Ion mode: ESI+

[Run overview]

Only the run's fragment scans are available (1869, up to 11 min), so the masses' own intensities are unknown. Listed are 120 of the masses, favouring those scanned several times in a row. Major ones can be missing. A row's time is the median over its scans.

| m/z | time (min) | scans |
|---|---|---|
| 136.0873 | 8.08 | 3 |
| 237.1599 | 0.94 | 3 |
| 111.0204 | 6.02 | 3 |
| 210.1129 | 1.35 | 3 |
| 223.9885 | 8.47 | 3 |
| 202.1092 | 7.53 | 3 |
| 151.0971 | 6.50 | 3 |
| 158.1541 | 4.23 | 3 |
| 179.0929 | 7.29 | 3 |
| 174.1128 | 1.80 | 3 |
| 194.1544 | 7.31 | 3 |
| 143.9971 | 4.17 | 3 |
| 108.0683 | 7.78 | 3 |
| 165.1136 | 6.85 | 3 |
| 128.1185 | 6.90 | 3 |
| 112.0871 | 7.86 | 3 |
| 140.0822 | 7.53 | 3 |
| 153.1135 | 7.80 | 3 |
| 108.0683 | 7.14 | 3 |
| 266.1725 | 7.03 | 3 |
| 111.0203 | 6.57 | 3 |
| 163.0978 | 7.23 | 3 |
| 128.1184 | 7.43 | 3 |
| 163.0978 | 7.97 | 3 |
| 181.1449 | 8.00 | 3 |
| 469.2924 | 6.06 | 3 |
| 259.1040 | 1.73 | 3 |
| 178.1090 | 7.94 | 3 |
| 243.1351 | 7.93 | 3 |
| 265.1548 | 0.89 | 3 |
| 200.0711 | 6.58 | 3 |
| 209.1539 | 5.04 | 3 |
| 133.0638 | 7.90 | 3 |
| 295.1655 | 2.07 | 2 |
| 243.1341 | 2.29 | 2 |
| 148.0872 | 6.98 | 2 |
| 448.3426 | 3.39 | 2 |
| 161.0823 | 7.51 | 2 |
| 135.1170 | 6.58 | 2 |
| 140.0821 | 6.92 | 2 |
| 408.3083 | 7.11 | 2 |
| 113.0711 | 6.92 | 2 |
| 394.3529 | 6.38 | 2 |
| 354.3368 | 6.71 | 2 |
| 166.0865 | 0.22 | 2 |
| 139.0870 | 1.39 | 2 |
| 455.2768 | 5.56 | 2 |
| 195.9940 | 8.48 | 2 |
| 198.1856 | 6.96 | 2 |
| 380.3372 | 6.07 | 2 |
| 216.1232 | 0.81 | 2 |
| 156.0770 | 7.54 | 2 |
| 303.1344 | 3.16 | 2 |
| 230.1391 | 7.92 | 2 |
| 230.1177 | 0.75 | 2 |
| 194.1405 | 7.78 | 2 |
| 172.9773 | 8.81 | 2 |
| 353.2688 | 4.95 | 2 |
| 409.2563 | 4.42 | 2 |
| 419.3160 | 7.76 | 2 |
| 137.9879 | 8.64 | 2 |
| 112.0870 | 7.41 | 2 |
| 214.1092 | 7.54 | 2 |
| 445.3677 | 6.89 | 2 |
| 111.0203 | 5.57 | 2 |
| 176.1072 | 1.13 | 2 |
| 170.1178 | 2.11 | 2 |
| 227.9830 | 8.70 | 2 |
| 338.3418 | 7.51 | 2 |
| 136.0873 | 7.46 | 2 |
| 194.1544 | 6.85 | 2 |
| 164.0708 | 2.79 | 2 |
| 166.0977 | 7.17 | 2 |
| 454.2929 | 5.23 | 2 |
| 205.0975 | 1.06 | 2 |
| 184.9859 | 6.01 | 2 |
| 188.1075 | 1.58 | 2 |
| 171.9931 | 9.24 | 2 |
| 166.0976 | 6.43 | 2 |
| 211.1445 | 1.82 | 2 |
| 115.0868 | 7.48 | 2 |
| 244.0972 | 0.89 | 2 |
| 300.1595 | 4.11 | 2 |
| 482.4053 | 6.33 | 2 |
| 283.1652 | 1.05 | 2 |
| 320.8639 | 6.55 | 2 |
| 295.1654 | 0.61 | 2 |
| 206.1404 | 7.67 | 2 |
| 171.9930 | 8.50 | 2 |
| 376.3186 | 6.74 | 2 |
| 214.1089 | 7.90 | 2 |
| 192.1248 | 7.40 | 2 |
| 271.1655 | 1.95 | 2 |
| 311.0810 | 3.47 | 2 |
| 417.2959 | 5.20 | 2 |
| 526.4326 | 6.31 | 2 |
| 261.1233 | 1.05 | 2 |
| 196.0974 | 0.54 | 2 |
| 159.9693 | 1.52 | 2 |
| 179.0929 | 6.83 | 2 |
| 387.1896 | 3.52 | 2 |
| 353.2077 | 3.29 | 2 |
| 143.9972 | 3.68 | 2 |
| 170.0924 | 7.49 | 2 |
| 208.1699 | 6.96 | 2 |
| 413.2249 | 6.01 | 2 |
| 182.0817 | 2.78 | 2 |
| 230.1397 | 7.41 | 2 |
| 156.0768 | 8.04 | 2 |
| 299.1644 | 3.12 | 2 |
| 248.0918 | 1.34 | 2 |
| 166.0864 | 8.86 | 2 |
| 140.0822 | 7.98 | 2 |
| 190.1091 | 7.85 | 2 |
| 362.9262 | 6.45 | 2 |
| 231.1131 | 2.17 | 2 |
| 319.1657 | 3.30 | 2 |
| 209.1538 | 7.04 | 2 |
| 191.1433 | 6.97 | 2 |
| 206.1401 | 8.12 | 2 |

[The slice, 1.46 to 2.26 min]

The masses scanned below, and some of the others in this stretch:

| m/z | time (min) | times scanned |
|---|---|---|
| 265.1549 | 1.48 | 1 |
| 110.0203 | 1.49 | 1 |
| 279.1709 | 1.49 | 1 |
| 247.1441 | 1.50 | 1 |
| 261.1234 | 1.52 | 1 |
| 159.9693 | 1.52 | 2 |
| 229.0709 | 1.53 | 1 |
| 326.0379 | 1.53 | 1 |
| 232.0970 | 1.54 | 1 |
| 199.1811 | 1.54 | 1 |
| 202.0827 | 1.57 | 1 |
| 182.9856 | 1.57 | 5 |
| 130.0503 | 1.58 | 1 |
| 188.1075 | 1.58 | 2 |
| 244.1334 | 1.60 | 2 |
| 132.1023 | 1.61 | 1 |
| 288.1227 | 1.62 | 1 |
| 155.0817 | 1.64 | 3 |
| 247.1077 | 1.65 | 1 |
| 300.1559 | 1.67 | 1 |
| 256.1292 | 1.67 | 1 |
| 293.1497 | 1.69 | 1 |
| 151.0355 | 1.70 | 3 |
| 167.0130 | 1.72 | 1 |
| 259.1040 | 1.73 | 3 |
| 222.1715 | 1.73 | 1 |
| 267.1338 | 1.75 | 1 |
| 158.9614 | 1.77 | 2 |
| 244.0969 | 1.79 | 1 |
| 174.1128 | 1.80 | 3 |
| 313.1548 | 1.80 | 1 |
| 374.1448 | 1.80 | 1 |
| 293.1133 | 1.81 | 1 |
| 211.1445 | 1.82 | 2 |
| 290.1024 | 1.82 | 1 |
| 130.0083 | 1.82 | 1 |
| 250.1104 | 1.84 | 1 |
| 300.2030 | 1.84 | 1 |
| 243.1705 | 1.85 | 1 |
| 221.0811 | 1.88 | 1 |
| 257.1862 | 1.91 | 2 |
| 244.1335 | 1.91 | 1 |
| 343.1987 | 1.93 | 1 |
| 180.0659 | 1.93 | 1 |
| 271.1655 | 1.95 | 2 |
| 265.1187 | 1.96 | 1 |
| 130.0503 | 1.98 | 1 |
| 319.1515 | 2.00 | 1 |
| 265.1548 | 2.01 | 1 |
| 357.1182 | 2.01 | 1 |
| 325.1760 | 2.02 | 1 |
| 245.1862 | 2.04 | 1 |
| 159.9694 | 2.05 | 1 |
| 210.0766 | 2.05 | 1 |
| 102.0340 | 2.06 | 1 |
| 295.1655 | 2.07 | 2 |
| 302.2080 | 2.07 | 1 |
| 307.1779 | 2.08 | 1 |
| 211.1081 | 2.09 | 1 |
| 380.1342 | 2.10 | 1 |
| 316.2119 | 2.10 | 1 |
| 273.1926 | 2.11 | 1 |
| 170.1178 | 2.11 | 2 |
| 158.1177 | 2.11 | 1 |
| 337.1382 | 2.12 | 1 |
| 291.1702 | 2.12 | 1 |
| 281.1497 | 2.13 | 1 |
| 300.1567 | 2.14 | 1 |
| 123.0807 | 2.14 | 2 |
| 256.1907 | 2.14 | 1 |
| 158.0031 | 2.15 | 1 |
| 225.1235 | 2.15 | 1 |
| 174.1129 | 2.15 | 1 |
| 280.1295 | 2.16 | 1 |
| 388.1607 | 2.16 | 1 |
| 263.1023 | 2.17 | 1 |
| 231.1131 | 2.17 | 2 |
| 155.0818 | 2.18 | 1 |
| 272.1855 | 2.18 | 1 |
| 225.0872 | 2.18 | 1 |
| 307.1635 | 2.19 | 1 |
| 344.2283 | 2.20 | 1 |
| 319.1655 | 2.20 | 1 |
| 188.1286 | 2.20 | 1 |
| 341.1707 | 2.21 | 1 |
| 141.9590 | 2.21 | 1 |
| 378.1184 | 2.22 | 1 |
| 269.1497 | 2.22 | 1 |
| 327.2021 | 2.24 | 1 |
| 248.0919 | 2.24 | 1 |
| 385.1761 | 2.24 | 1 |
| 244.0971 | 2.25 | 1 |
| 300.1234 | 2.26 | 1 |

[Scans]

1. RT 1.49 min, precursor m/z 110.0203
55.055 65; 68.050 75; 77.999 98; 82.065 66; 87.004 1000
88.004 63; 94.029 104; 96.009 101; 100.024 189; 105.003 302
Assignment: Reads as inorganic or metal-containing ion. Estimated probability 0.91.

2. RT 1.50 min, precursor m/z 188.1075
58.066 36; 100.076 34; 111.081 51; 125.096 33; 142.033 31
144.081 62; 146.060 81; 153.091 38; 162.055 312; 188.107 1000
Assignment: Ion formula probably C12H14NO+. This scan alone may not settle the call.

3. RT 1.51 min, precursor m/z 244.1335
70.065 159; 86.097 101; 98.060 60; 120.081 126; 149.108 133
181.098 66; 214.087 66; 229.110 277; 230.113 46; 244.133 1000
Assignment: Ion formula probably C15H18NO2+. Estimated probability 0.89.
Fragment ions: 70.065: C4H8N+ | 86.097: C5H12N+ | 98.060: C5H8NO+ | 120.081: C8H10N+ | 214.087: C13H12NO2+ | 229.110: C14H15NO2+• | 244.133: C15H18NO2+ precursor

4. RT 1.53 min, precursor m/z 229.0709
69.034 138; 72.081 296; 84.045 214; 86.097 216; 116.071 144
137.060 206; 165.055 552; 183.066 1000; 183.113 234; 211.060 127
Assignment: Neutral losses: H2O to 211.060, CH2O2 to 183.066, CH2O2 + H2O to 165.055. By mass alone: 137.060 C8H9O2+, 84.045 C4H6NO+, 69.034 C4H5O+. Commonly read as 84.045 (glutamate or glutamine fragment), though other structures fit.

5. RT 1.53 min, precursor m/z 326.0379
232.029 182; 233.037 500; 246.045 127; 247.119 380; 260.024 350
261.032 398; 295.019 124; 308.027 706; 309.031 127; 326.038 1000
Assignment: Likely Urothion, CSc1c(C(O)CO)sc2nc3nc(N)[nH]c(=O)c3nc12 (C11H11N5O3S2, [M+H]+). This scan alone may not settle the call. Estimated probability 0.72.
Structure candidates for C11H11N5O3S2 [M+H]+, most likely first: Urothion, CSc1c(C(O)CO)sc2nc3nc(N)[nH]c(=O)c3nc12 (72%) | other (28%)
Fragment ions: 232.029: C9H6N5OS+ | 233.037: C9H7N5OS+• | 246.045: C10H8N5OS+ | 260.024: C10H6N5O2S+ | 261.032: C10H7N5O2S+• | 295.019: C10H9N5O2S2+• | 308.027: C11H10N5O2S2+ | 326.038: C11H12N5O3S2+ precursor

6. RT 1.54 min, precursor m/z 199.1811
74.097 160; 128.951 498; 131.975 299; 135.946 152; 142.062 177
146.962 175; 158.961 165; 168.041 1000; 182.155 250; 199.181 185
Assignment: Ion formula probably C11H23N2O+. The call may need more than this one scan. Some main peaks are unassigned, so the spectrum may be mixed.

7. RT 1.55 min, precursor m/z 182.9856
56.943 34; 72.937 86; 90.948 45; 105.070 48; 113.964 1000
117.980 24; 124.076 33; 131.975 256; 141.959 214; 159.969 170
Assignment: Reads as inorganic or metal-containing ion. Estimated probability 0.80.

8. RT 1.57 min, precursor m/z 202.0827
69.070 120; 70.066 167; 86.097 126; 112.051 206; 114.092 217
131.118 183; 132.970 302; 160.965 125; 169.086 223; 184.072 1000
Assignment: Neutral losses: H2O to 184.072. By mass alone: 114.092 C6H12NO+, 112.051 C4H6N3O+, 70.066 C4H8N+, 69.070 C5H9+. Commonly read as 70.066 (proline immonium), though other structures fit.

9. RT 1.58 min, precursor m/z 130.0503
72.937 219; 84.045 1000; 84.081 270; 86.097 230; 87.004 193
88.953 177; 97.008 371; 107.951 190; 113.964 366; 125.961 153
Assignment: C5H8NO3+; most likely C5H7NO3 as [M+H]+. No structure assigned. Some main peaks are unassigned, so the spectrum may be mixed.

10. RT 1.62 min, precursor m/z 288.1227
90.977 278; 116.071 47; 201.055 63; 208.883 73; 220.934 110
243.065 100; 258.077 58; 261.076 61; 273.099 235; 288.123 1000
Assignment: Ion formula probably C16H18NO4+. This scan alone may not settle the call.

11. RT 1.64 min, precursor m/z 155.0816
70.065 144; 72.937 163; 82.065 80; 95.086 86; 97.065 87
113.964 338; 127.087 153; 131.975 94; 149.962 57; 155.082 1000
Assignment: C7H11N2O2+; most likely C7H10N2O2 as [M+H]+. No structure assigned.

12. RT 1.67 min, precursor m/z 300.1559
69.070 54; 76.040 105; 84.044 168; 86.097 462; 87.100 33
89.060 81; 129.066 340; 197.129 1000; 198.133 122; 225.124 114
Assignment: C13H22N3O5+; most likely C13H21N3O5 as [M+H]+. No structure assigned. Estimated probability 0.80.
Fragment ions: 69.070: C5H9+ | 76.040: C2H6NO2+ | 84.044: C4H6NO+ | 86.097: C5H12N+ | 89.060: C4H9O2+ | 129.066: C5H9N2O2+ | 197.129: C10H17N2O2+ | 225.124: C11H17N2O3+

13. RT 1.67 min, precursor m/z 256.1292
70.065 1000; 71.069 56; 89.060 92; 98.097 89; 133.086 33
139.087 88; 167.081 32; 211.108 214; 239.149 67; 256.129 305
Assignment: Ion formula probably C11H18N3O4+. Estimated probability 0.66.
Fragment ions: 70.065: C4H8N+ | 89.060: C4H9O2+ | 98.097: C6H12N+ | 139.087: C7H11N2O+ | 211.108: C10H15N2O3+ | 256.129: C11H18N3O4+ precursor

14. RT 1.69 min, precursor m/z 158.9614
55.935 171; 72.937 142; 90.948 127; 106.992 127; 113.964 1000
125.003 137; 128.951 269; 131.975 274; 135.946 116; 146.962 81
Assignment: Reads as salt cluster ion. Estimated probability 0.80.

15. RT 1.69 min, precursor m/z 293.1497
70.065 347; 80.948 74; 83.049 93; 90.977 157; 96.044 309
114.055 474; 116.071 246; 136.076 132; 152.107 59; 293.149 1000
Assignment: C15H21N2O4+; most likely C15H20N2O4 as [M+H]+. No structure assigned. Estimated probability 0.77. Class: Carboxylic acids and derivatives. This scan alone may not settle the call.
Fragment ions: 70.065: C4H8N+ | 83.049: C5H7O+ | 96.044: C5H6NO+ | 114.055: C5H8NO2+ | 116.071: C5H10NO2+ | 136.076: C8H10NO+ | 152.107: C9H14NO+ | 293.149: C15H21N2O4+ precursor

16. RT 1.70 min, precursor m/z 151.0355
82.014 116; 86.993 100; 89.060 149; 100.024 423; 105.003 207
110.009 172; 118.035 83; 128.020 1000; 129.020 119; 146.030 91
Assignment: Likely magnesium adduct ion: MgC5H7N2O2+. Estimated probability 0.79.

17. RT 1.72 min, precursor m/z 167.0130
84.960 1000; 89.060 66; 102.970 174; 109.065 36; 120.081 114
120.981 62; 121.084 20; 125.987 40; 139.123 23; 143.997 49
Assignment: Reads as inorganic or metal-containing ion. Estimated probability 0.80.

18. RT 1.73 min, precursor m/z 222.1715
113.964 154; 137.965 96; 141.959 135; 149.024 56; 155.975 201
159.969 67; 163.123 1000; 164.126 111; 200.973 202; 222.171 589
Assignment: C11H20N5+; most likely C11H19N5 as [M+H]+. No structure assigned. Estimated probability 0.84.
Fragment ions: 163.123: C10H15N2+ | 222.171: C11H20N5+ precursor

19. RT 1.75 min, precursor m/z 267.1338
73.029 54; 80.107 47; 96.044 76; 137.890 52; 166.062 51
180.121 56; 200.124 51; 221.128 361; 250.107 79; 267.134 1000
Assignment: C13H19N2O4+; most likely C13H18N2O4 as [M+H]+. No structure assigned. Estimated probability 0.80.
Fragment ions: 73.029: C3H5O2+ | 96.044: C5H6NO+ | 166.062: C9H10O3+• | 221.128: C12H17N2O2+ | 250.107: C13H16NO4+ | 267.134: C13H19N2O4+ precursor

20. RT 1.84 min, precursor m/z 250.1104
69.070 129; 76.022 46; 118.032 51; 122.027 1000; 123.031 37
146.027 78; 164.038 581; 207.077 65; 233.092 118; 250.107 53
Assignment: C10H20NO4S+; most likely C10H19NO4S as [M+H]+. No structure assigned. Estimated probability 0.95. Class: Carboxylic acids and derivatives.
Structure candidates for C10H19NO4S [M+H]+, most likely first: N-acetylfelinine*, CC(=O)NC(CSC(C)(C)CCO)C(=O)O (17%) | CC(=O)NC(CSCCC(C)(C)O)C(=O)O (4%) | other (79%)
Fragment ions: 69.070: C5H9+ | 76.022: C2H6NS+ | 118.032: C4H8NOS+ | 122.027: C3H8NO2S+ | 146.027: C5H8NO2S+ | 164.038: C5H10NO3S+

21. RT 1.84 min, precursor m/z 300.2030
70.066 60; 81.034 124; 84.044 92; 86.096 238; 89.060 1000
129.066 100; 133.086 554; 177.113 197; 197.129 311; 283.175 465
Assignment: Composition C12H30NO7+; not identified further. Estimated probability 1.00.
Fragment ions: 81.034: C5H5O+ | 89.060: C4H9O2+ | 133.086: C6H13O3+ | 283.175: C12H27O7+

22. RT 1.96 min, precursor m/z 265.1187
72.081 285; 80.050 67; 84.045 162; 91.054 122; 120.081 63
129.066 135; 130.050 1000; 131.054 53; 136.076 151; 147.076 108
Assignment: Tentative: Phenylacetylglutamine (C13H16N2O4, [M+H]+), c1(CC(=O)NC(CCC(N)=O)C(=O)O)ccccc1, or a close isomer. Class: Carboxylic acids and derivatives.
Fragment ions: 84.045: C4H6NO+ | 91.054: C7H7+ | 129.066: C5H9N2O2+ | 130.050: C5H8NO3+ | 136.076: C8H10NO+ | 147.076: C5H11N2O3+

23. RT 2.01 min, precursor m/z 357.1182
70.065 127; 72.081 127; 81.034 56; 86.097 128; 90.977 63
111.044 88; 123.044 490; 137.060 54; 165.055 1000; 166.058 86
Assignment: By mass alone: 137.060 C8H9O2+, 123.044 C7H7O2+, 111.044 C6H7O2+, 86.097 C5H12N+, 81.034 C5H5O+, 72.081 C4H10N+, 70.065 C4H8N+.

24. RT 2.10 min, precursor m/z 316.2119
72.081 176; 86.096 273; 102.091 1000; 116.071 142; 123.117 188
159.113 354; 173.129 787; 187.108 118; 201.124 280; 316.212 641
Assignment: Ion formula probably C16H30NO5+. Estimated probability 0.68.
Structure candidates for C16H29NO5 [M+H]+, most likely first: COC(=O)CCC(=O)OCCN1C(C)(C)CC(O)CC1(C)C (24%) | CC1(C)CC(OC(=O)CCCC(=O)O)CC(C)(C)N1CCO (in silico) (5%) | C=C(CC(=O)OC)OOCCN1C(C)(C)CC(O)CC1(C)C (4%) | other (67%)
Fragment ions: 72.081: C4H10N+ | 86.096: C5H12N+ | 102.091: C5H12NO+ | 116.071: C5H10NO2+ | 123.117: C9H15+ | 316.212: C16H30NO5+ precursor

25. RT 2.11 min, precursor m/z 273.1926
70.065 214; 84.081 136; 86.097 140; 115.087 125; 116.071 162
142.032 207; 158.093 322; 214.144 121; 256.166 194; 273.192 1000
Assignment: C12H25N4O3+; most likely C12H24N4O3 as [M+H]+. No structure assigned. Estimated probability 0.82. Class: Carboxylic acids and derivatives.
Fragment ions: 70.065: C4H8N+ | 84.081: C5H10N+ | 86.097: C5H12N+ | 115.087: C5H11N2O+ | 116.071: C5H10NO2+ | 158.093: C6H12N3O2+ | 214.144: C11H20NO3+ | 256.166: C12H22N3O3+ | 273.192: C12H25N4O3+ precursor

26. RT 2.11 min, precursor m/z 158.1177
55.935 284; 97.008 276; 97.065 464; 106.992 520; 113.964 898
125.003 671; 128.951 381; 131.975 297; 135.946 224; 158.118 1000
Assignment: Composition C8H16NO2+; not identified further. Some main peaks are unassigned, so the spectrum may be mixed.

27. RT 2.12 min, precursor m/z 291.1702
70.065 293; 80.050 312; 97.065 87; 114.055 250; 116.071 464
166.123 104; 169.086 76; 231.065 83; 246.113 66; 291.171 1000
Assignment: C16H23N2O3+; most likely C16H23N2O3 as [M]+. No structure assigned. Estimated probability 0.80. Class: Carboxylic acids and derivatives.
Structure candidates for C16H23N2O3 [M]+, most likely first: O=C(O)C1CCCN1C(=O)CCCCC[n+]1ccccc1 (in silico) (22%) | other (78%)
Fragment ions: 70.065: C4H8N+ | 80.050: C5H6N+ | 97.065: C6H9O+ | 114.055: C5H8NO2+ | 116.071: C5H10NO2+ | 166.123: C10H16NO+ | 169.086: C9H13O3+ | 246.113: C14H16NO3+ | 291.171: C16H23N2O3+ precursor

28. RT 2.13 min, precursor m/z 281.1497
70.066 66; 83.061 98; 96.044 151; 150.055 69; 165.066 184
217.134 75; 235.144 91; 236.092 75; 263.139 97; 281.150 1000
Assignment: Tentatively CCC(C)C(N=Cc1c(CO)cnc(C)c1O)C(=O)O or a related isomer (C14H20N2O4, [M+H]+). Estimated probability 0.51.
Structure candidates for C14H20N2O4 [M+H]+, most likely first: CCC(C)C(N=Cc1c(CO)cnc(C)c1O)C(=O)O (35%) | Cc1ncc(CO)c(C=NC(CC(C)C)C(=O)O)c1O (13%) | Cc1ncc(CO)c(C=NCCCCCC(=O)O)c1O (4%) | other (48%)
Fragment ions: 70.066: C4H8N+ | 83.061: C4H7N2+ | 96.044: C5H6NO+ | 150.055: C8H8NO2+ | 165.066: C8H9N2O2+ | 217.134: C13H17N2O+ | 235.144: C13H19N2O2+ | 236.092: C12H14NO4+ | 263.139: C14H19N2O3+ | 281.150: C14H21N2O4+ precursor

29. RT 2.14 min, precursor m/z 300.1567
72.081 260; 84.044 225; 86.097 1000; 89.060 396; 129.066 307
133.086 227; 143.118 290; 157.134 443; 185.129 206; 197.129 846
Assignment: By mass alone: 157.134 C8H17N2O+, 143.118 C7H15N2O+, 133.086 C6H13O3+, 129.066 C5H9N2O2+, 89.060 C4H9O2+, 86.097 C5H12N+, 84.044 C4H6NO+, 72.081 C4H10N+. Commonly read as 133.086 (polyethylene glycol unit), 89.060 (polyethylene glycol unit), 86.097 (leucine or isoleucine immonium), though other structures fit.

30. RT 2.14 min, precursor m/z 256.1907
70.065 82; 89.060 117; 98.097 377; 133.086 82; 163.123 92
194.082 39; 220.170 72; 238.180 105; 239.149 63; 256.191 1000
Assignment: Composition C14H26NO3+; not identified further. Estimated probability 0.97.
Fragment ions: 70.065: C4H8N+ | 98.097: C6H12N+ | 220.170: C14H22NO+ | 238.180: C14H24NO2+ | 256.191: C14H26NO3+ precursor

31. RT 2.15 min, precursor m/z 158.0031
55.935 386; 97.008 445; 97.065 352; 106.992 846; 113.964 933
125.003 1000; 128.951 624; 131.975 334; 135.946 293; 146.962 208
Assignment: Reads as inorganic or metal-containing ion. Estimated probability 0.80.

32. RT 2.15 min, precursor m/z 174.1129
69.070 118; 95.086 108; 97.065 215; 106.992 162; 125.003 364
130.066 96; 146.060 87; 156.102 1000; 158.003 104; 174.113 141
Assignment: C8H16NO3+; most likely C8H15NO3 as [M+H]+. No structure assigned. Estimated probability 0.78.
Fragment ions: 69.070: C5H9+ | 95.086: C7H11+ | 97.065: C6H9O+ | 156.102: C8H14NO2+ | 174.113: C8H16NO3+ precursor

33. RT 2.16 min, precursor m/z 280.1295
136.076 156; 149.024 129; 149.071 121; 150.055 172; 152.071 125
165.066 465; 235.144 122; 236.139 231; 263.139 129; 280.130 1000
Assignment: Ion formula probably C13H18N3O4+. The call may need more than this one scan. Estimated probability 0.55.
Structure candidates for C13H17N3O4 [M+H]+, most likely first: asparaginyl-phenylalanine, NC(=O)CC(N)C(=O)NC(Cc1ccccc1)C(=O)O (25%) | NC(=O)C(Cc1ccccc1)NC(=O)C(N)CC(=O)O (4%) | other (71%)
Fragment ions: 136.076: C8H10NO+ | 149.024: C8H5O3+ | 149.071: C8H9N2O+ | 150.055: C8H8NO2+ | 152.071: C8H10NO2+ | 165.066: C8H9N2O2+ | 236.139: C12H18N3O2+ | 280.130: C13H18N3O4+ precursor

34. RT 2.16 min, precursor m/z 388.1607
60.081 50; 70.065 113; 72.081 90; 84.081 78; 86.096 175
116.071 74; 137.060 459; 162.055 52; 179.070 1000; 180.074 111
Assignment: C17H26NO9+; most likely C17H22O9 as [M+NH4]+. No structure assigned. Estimated probability 0.96. Class: Organooxygen compounds.
Fragment ions: 137.060: C8H9O2+ | 162.055: C9H8NO2+ | 179.070: C10H11O3+

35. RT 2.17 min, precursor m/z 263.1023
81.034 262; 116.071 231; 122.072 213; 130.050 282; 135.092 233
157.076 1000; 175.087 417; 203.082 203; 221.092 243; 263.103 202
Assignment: Ion formula probably C13H15N2O4+. This scan alone may not settle the call. Estimated probability 0.62.
Structure candidates for C13H14N2O4 [M+H]+, most likely first: CC(=O)N1C(C(=O)O)CC2(O)c3ccccc3NC12 (22%) | 2-acetamido-3-(2-oxo-1,3-dihydroindol-3-yl)propanoic acid, CC(=O)NC(CC1C(=O)Nc2ccccc21)C(=O)O (9%) | other (69%)
Fragment ions: 81.034: C5H5O+ | 116.071: C5H10NO2+ | 130.050: C5H8NO3+ | 135.092: C8H11N2+ | 157.076: C10H9N2+ | 175.087: C10H11N2O+ | 203.082: C11H11N2O2+ | 221.092: C11H13N2O3+ | 263.103: C13H15N2O4+ precursor

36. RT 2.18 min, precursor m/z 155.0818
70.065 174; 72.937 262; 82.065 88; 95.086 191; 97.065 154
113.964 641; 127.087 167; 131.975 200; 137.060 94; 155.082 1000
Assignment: C7H11N2O2+; most likely C7H10N2O2 as [M+H]+. No structure assigned.

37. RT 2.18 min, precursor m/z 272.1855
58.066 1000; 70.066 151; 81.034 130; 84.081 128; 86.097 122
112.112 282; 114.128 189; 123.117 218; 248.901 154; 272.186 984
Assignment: C14H26NO4+; most likely C14H25NO4 as [M+H]+. No structure assigned. Estimated probability 0.86.
Structure candidates for C14H25NO4 [M+H]+, most likely first: COC(=O)CCC(=O)OC1CC(C)(C)NC(C)(C)C1 (16%) | CC1(C)CC(OC(=O)CCCC(=O)O)CC(C)(C)N1 (13%) | other (71%)
Fragment ions: 58.066: C3H8N+ | 70.066: C4H8N+ | 81.034: C5H5O+ | 84.081: C5H10N+ | 86.097: C5H12N+ | 112.112: C7H14N+ | 114.128: C7H16N+ | 123.117: C9H15+ | 272.186: C14H26NO4+ precursor

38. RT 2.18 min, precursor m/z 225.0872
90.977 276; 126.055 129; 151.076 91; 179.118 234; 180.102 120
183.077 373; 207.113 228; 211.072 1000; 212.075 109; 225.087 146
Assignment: C10H13N2O4+; most likely C10H12N2O4 as [M+H]+. No structure assigned. Estimated probability 0.92.
Fragment ions: 126.055: C6H8NO2+ | 151.076: C9H11O2+ | 183.077: C8H11N2O3+ | 211.072: C9H11N2O4+ | 225.087: C10H13N2O4+ precursor

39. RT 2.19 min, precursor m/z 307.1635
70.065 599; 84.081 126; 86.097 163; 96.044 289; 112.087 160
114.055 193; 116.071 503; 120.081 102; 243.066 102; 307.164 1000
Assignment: Ion formula probably C14H24N2NaO4+. This ion alone may not settle the call. Estimated probability 0.63.
Fragment ions: 70.065: C4H8N+ | 84.081: C5H10N+ | 86.097: C5H12N+ | 96.044: C5H6NO+ | 114.055: C5H8NO2+ | 116.071: C5H10NO2+ | 120.081: C8H10N+ | 307.164: C14H24N2NaO4+ precursor

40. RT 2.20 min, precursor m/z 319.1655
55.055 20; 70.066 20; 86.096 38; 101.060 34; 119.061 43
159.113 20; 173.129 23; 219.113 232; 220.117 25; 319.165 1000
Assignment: Ion formula probably C17H23N2O4+. Estimated probability 0.50.
Structure candidates for C17H23N2O4 [M]+, most likely first: O=C(O)CCCCn1c[n+](CCCCC(=O)O)c2ccccc21 (in silico) (15%) | other (85%)
Fragment ions: 55.055: C4H7+ | 70.066: C4H8N+ | 86.096: C5H12N+ | 101.060: C5H9O2+ | 119.061: C7H7N2+ | 159.113: C7H15N2O2+ | 173.129: C8H17N2O2+ | 219.113: C12H15N2O2+ | 319.165: C17H23N2O4+ precursor

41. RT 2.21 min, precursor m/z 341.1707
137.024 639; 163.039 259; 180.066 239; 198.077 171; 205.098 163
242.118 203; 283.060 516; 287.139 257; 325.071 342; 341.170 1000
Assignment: C16H25N2O6+; most likely C16H24N2O6 as [M+H]+. No structure assigned. This scan alone may not settle the call. Estimated probability 0.72.
Fragment ions: 137.024: C7H5O3+ | 163.039: C9H7O3+ | 180.066: C9H10NO3+ | 198.077: C9H12NO4+ | 205.098: C11H13N2O2+ | 242.118: C15H16NO2+ | 287.139: C16H19N2O3+ | 341.170: C16H25N2O6+ precursor

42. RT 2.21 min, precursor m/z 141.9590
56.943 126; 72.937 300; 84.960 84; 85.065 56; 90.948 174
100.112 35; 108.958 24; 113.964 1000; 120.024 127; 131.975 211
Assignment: Reads as inorganic or metal-containing ion. Estimated probability 0.80.

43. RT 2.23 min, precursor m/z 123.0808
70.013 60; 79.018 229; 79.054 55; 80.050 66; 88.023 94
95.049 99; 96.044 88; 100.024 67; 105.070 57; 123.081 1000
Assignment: C8H11O+; most likely C8H10O as [M+H]+. No structure assigned.

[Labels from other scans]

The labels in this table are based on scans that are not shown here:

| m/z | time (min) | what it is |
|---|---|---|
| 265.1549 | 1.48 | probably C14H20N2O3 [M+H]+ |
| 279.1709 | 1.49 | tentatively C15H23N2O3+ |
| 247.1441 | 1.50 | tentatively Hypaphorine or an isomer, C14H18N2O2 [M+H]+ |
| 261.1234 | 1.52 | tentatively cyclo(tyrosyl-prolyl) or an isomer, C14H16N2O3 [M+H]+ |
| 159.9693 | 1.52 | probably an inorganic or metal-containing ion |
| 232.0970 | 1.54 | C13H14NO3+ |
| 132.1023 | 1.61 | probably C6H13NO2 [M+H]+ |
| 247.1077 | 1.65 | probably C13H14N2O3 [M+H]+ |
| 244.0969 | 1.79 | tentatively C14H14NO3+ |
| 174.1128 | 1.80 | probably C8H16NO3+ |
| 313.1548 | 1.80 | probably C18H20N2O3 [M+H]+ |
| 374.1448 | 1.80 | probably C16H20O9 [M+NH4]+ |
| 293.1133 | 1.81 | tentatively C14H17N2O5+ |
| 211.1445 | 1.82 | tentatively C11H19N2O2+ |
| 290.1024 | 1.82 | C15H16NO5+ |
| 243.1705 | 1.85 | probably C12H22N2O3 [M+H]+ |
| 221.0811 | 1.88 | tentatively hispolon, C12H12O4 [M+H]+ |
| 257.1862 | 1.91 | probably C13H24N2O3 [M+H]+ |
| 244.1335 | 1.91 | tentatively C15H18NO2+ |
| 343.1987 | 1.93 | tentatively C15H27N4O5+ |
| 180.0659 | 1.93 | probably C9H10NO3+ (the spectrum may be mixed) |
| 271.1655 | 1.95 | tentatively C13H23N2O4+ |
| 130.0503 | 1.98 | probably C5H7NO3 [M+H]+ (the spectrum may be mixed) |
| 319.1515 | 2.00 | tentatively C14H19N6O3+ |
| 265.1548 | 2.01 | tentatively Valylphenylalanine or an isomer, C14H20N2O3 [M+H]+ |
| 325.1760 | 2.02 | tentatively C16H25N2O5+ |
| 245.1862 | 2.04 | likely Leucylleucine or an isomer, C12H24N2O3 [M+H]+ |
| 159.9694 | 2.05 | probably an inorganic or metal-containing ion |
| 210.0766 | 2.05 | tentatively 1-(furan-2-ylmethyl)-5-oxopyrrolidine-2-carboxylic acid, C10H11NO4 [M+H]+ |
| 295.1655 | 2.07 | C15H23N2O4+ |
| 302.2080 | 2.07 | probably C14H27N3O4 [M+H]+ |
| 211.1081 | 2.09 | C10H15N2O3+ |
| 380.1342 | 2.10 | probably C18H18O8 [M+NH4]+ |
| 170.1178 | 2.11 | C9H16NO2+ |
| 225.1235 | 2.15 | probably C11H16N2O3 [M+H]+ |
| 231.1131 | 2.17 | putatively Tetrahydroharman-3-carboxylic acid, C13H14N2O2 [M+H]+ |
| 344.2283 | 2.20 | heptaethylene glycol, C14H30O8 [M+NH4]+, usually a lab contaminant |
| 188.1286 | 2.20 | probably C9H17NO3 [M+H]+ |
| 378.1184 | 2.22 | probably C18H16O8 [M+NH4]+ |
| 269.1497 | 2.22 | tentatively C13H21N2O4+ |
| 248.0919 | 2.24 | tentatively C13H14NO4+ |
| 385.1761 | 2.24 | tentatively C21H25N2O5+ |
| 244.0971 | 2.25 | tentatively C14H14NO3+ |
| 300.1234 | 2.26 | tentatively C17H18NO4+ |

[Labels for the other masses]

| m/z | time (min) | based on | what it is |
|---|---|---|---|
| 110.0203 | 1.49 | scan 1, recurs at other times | probably an inorganic or metal-containing ion (perhaps background, or a peak's tail) |
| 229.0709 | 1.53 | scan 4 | unknown |
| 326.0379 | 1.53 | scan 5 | likely Urothion, C11H11N5O3S2 [M+H]+ |
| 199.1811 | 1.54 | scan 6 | tentatively C11H23N2O+ (the spectrum may be mixed) |
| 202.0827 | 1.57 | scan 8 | unknown |
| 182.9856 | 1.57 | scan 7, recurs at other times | probably an inorganic or metal-containing ion (perhaps background, or a peak's tail) |
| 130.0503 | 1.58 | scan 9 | probably C5H7NO3 [M+H]+ (the spectrum may be mixed) |
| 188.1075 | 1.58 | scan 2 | tentatively C12H14NO+ |
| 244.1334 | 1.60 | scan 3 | tentatively C15H18NO2+ |
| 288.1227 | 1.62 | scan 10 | tentatively C16H18NO4+ |
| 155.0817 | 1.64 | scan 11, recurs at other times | probably C7H10N2O2 [M+H]+ (perhaps background, or a peak's tail) |
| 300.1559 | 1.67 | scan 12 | probably C13H21N3O5 [M+H]+ |
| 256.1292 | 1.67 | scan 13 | tentatively C11H18N3O4+ |
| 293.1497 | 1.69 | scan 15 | probably C15H20N2O4 [M+H]+ |
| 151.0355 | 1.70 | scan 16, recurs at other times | probably a magnesium adduct ion (perhaps background, or a peak's tail) |
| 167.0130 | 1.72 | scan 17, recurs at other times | probably an inorganic or metal-containing ion (perhaps background, or a peak's tail) |
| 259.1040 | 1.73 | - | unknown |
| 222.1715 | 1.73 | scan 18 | probably C11H19N5 [M+H]+ |
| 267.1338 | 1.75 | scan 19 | probably C13H18N2O4 [M+H]+ |
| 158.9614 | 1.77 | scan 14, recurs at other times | probably a salt cluster ion (perhaps background, or a peak's tail) |
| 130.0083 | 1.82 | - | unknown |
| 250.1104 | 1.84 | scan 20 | probably C10H19NO4S [M+H]+ |
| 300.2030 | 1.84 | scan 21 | C12H30NO7+ |
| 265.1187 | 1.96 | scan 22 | tentatively Phenylacetylglutamine or an isomer, C13H16N2O4 [M+H]+ |
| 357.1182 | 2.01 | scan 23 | unknown |
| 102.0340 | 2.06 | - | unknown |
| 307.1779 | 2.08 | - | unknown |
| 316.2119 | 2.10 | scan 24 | tentatively C16H30NO5+ |
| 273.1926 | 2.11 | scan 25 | probably C12H24N4O3 [M+H]+ |
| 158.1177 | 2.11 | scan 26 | probably C8H16NO2+ (the spectrum may be mixed) |
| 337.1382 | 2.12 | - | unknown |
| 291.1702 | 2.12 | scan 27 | probably C16H23N2O3 [M]+ |
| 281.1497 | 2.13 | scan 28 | tentatively CCC(C)C(N=Cc1c(CO)cnc(C)c1O)C(=O)O or an isomer, C14H20N2O4 [M+H]+ |
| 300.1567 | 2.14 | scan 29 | unknown |
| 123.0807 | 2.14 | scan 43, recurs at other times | probably C8H10O [M+H]+ (perhaps background, or a peak's tail) |
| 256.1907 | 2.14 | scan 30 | C14H26NO3+ |
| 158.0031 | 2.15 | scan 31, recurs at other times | probably an inorganic or metal-containing ion (perhaps background, or a peak's tail) |
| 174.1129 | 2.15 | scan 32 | probably C8H15NO3 [M+H]+ |
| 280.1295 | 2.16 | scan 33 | tentatively C13H18N3O4+ |
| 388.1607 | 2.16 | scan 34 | probably C17H22O9 [M+NH4]+ |
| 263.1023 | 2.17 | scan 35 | tentatively C13H15N2O4+ |
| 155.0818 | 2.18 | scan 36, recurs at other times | probably C7H10N2O2 [M+H]+ (perhaps background, or a peak's tail) |
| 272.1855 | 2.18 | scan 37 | probably C14H25NO4 [M+H]+ |
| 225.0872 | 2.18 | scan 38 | probably C10H12N2O4 [M+H]+ |
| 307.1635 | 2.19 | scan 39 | tentatively C14H24N2NaO4+ |
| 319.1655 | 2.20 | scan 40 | tentatively C17H23N2O4+ |
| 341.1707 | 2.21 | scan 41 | probably C16H24N2O6 [M+H]+ |
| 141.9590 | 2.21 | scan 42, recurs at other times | probably an inorganic or metal-containing ion (perhaps background, or a peak's tail) |
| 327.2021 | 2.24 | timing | probably [M+H]+ of the molecule that gives 344.2283 (heptaethylene glycol), usually a lab contaminant |

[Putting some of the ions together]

- At 2.20 min, 2 masses probably come from one molecule, heptaethylene glycol (C14H30O8), usually a lab contaminant: 344.2283 [M+NH4]+ and 327.2021 [M+H]+.